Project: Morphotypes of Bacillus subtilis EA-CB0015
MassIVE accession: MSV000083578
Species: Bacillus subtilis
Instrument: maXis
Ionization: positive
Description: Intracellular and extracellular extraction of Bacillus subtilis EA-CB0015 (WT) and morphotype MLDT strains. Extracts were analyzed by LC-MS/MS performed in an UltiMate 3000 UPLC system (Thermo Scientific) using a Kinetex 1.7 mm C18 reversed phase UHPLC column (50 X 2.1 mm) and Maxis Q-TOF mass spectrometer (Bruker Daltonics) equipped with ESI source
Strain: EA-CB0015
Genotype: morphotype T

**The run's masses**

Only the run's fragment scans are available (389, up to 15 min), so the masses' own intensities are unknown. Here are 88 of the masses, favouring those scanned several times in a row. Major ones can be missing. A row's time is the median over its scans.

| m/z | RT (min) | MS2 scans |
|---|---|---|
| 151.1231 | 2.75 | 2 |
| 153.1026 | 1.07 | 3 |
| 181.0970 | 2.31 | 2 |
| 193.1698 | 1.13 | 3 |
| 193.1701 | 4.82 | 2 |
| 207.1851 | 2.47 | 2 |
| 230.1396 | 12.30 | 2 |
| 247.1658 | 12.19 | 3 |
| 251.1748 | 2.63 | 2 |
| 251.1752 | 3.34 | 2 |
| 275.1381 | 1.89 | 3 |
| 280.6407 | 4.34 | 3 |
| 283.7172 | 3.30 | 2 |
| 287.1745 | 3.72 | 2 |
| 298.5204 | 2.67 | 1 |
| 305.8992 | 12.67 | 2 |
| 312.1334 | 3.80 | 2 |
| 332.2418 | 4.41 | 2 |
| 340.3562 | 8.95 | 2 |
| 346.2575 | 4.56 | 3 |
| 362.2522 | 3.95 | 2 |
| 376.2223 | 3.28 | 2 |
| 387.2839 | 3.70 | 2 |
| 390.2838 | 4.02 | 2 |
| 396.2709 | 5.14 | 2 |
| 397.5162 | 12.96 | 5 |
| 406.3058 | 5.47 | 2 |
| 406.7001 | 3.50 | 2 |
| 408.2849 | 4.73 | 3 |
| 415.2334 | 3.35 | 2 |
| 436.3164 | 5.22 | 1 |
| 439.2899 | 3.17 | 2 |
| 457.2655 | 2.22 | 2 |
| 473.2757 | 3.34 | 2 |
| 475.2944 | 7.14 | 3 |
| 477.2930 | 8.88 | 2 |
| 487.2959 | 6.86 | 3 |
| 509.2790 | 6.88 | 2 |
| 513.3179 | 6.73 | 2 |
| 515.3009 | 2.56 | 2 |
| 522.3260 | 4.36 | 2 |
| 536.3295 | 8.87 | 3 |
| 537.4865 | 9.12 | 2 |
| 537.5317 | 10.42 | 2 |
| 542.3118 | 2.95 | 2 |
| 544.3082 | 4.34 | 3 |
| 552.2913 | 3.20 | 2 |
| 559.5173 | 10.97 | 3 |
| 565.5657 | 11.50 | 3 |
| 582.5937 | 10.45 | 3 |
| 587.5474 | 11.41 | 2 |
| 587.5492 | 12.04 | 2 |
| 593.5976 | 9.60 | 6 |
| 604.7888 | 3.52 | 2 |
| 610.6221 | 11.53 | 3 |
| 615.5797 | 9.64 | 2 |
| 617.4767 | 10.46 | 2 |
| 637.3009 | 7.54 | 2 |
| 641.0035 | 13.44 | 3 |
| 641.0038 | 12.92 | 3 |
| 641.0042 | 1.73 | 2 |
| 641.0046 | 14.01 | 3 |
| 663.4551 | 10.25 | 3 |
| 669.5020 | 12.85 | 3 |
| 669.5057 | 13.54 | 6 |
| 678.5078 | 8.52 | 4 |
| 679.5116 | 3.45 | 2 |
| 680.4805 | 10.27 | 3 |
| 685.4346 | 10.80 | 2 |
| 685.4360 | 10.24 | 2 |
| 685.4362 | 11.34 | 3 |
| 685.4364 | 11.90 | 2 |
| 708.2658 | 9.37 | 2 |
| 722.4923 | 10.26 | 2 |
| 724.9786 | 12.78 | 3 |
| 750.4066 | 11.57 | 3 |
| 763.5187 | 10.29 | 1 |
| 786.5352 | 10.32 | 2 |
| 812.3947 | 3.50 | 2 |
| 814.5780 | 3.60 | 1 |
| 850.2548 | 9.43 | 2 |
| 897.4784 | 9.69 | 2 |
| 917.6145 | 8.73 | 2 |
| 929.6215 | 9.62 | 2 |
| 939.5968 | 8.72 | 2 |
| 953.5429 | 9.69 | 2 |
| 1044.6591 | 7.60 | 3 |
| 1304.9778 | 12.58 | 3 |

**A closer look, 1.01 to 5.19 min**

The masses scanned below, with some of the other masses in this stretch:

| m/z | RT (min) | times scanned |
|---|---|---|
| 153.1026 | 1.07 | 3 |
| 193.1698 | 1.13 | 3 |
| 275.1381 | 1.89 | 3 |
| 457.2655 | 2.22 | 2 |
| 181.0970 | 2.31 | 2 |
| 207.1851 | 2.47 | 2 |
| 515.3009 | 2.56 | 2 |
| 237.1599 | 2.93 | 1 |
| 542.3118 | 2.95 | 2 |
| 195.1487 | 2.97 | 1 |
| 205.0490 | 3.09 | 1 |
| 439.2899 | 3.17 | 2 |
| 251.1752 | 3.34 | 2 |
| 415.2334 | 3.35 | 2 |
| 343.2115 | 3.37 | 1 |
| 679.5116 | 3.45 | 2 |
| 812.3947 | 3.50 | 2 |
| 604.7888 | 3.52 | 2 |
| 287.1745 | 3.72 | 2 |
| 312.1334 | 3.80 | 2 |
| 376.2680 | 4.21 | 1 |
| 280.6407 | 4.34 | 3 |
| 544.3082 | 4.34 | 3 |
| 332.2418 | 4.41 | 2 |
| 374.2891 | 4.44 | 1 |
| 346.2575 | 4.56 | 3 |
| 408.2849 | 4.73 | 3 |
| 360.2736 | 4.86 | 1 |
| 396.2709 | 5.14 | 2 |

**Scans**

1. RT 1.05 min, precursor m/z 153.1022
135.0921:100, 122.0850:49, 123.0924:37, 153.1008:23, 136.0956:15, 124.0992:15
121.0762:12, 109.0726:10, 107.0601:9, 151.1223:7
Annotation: C8H13N2O+; most likely C8H12N2O as [M+H]+. No structure assigned.
Fragment ions:
  135.0921: C8H11N2+ (loss of H2O)
  123.0924: C7H11N2+ (loss of CH2O)
  121.0762: C7H9N2+ (loss of CH4O)
  107.0601: C6H7N2+ (loss of C2H6O)

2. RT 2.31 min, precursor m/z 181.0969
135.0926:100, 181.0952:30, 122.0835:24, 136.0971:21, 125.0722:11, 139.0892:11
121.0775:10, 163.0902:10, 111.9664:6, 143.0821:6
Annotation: Ion formula C9H13N2O2+; adduct and structure open.
Fragment ions:
  143.0821: C6H11N2O2+ (loss of C3H2)
  135.0926: C8H11N2+ (loss of CH2O2)
  125.0722: C6H9N2O+ (loss of C3H4O)
  121.0775: C7H9N2+ (loss of C2H4O2)

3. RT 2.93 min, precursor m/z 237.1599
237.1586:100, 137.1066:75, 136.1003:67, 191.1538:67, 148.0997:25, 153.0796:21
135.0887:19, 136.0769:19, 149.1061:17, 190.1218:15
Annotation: C13H21N2O2+; most likely C13H20N2O2 as [M+H]+. No structure assigned. Class: Carboxylic acids and derivatives.
Fragment ions:
  237.1586: precursor
  191.1538: C12H19N2+ (loss of CH2O2)
  190.1218: C12H16NO+ (loss of CH5NO)
  137.1066: C8H13N2+
  136.0769: C8H10NO+

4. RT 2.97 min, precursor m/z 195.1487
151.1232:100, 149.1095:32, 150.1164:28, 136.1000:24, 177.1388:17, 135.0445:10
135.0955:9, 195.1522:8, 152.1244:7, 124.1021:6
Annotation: Ion formula C11H19N2O+; adduct and structure open.
Fragment ions:
  177.1388: C11H17N2+ (loss of H2O)
  151.1232: C9H15N2+ (loss of C2H4O)

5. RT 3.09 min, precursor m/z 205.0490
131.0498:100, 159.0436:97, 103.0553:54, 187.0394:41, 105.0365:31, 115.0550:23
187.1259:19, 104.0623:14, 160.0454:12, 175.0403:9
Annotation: C11H9O4+; most likely C11H8O4 as [M+H]+. No structure assigned.
Fragment ions:
  187.0394: C11H7O3+ (loss of H2O)
  175.0403: C10H7O3+ (loss of CH2O)
  159.0436: C10H7O2+ (loss of CH2O2)
  131.0498: C9H7O+ (loss of C2H2O3)
  115.0550: C9H7+ (loss of C2H2O4)
  103.0553: C8H7+

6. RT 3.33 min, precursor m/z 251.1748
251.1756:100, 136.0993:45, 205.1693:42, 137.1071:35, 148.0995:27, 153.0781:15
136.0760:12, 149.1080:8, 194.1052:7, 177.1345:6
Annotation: C14H23N2O2+; most likely C14H22N2O2 as [M+H]+. No structure assigned.
Fragment ions:
  251.1756: precursor
  205.1693: C13H21N2+ (loss of CH2O2)
  149.1080: C9H13N2+
  137.1071: C8H13N2+
  136.0760: C8H10NO+

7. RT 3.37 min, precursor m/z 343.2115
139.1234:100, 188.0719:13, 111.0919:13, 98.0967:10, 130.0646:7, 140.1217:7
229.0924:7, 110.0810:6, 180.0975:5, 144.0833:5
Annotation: By mass alone: 139.1234 C8H15N2+, 111.0919 C6H11N2+, 98.0967 C6H12N+.

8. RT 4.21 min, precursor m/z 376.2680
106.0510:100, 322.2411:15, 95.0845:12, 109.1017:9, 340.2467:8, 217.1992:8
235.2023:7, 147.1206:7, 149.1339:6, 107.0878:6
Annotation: C19H38NO6+; most likely C19H37NO6 as [M+H]+. No structure assigned.
Ranked candidates for C19H37NO6 [M+H]+:
  O=C(CCCCCCCC(O)CCCCCCCO)NC(CO)C(=O)O (in silico), p=0.07
  O=C(CCCCCCCCC(O)CCCCCCO)NC(CO)C(=O)O (in silico), p=0.07
  something else, p=0.86
Fragment ions:
  340.2467: C19H34NO4+ (loss of 2 H2O)
  322.2411: C19H32NO3+ (loss of 3 H2O)
  149.1339: C11H17+
  109.1017: C8H13+
  106.0510: C3H8NO3+
  95.0845: C7H11+

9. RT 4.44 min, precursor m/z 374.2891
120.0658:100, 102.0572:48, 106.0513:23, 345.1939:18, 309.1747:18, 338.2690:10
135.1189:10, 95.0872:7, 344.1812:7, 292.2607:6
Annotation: Ion formula C20H40NO5+; adduct and structure open. Class: Carboxylic acids and derivatives.
Fragment ions:
  338.2690: C20H36NO3+ (loss of 2 H2O)
  120.0658: C4H10NO3+
  106.0513: C3H8NO3+
  95.0872: C7H11+

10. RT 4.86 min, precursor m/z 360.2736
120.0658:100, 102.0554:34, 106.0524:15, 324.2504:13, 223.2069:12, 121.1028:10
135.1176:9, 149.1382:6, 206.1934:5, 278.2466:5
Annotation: C19H38NO5+; most likely C19H37NO5 as [M+H]+. No structure assigned. Class: Carboxylic acids and derivatives.
Ranked candidates for C19H37NO5 [M+H]+:
  CC(O)C(NC(=O)CCCCCCCCCCCCCCO)C(=O)O (in silico), p=0.09
  CCCCCCCCCCCCC(O)CC(=O)NC(C(=O)O)C(C)O (in silico), p=0.05
  4-hydroxy-2-(3-hydroxypentadecanoylamino)butanoic acid, CCCCCCCCCCCCC(O)CC(=O)NC(CCO)C(=O)O (in silico), p=0.03
  something else, p=0.83
Fragment ions:
  278.2466: C18H32NO+
  223.2069: C15H27O+
  135.1176: C10H15+
  121.1028: C9H13+
  120.0658: C4H10NO3+
  102.0554: C4H8NO2+

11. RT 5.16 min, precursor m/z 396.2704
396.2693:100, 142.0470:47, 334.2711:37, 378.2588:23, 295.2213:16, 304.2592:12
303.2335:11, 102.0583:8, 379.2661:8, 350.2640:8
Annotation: Ion formula C20H39NNaO5+; adduct and structure open.
Fragment ions:
  396.2693: precursor
  334.2711: C19H37NNaO2+ (loss of CH2O3)
  304.2592: C18H35NNaO+ (loss of C2H4O4)
  303.2335: C20H31O2+
  142.0470: C4H9NNaO3+

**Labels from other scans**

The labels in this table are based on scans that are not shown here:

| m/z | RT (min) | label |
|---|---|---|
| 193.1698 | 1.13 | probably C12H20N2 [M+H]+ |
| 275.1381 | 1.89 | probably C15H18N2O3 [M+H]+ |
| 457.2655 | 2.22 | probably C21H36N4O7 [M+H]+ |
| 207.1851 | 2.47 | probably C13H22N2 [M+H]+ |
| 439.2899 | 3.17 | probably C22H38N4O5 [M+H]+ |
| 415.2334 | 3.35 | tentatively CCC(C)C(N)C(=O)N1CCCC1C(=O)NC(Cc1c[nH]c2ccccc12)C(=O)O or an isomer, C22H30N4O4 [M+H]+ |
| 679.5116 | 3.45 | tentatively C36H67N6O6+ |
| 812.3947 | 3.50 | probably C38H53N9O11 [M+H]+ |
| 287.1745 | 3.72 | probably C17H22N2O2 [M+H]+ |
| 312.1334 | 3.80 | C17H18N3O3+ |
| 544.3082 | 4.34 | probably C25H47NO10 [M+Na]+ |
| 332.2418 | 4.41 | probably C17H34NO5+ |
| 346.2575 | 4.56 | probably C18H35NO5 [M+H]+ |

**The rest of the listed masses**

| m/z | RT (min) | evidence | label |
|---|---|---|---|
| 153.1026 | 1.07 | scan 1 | probably C8H12N2O [M+H]+ |
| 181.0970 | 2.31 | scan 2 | C9H13N2O2+ |
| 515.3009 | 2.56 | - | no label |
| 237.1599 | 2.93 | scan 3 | probably C13H20N2O2 [M+H]+ |
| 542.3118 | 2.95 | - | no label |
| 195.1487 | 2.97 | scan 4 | C11H19N2O+ |
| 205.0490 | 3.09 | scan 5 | probably C11H8O4 [M+H]+ |
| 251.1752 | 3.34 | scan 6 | probably C14H22N2O2 [M+H]+ |
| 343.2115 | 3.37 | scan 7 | no label |
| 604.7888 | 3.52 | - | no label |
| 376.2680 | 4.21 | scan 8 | probably C19H37NO6 [M+H]+ |
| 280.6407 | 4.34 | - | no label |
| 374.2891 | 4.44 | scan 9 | C20H40NO5+ |
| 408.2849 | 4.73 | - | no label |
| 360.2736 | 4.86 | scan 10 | probably C19H37NO5 [M+H]+ |
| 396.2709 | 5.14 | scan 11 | C20H39NNaO5+ |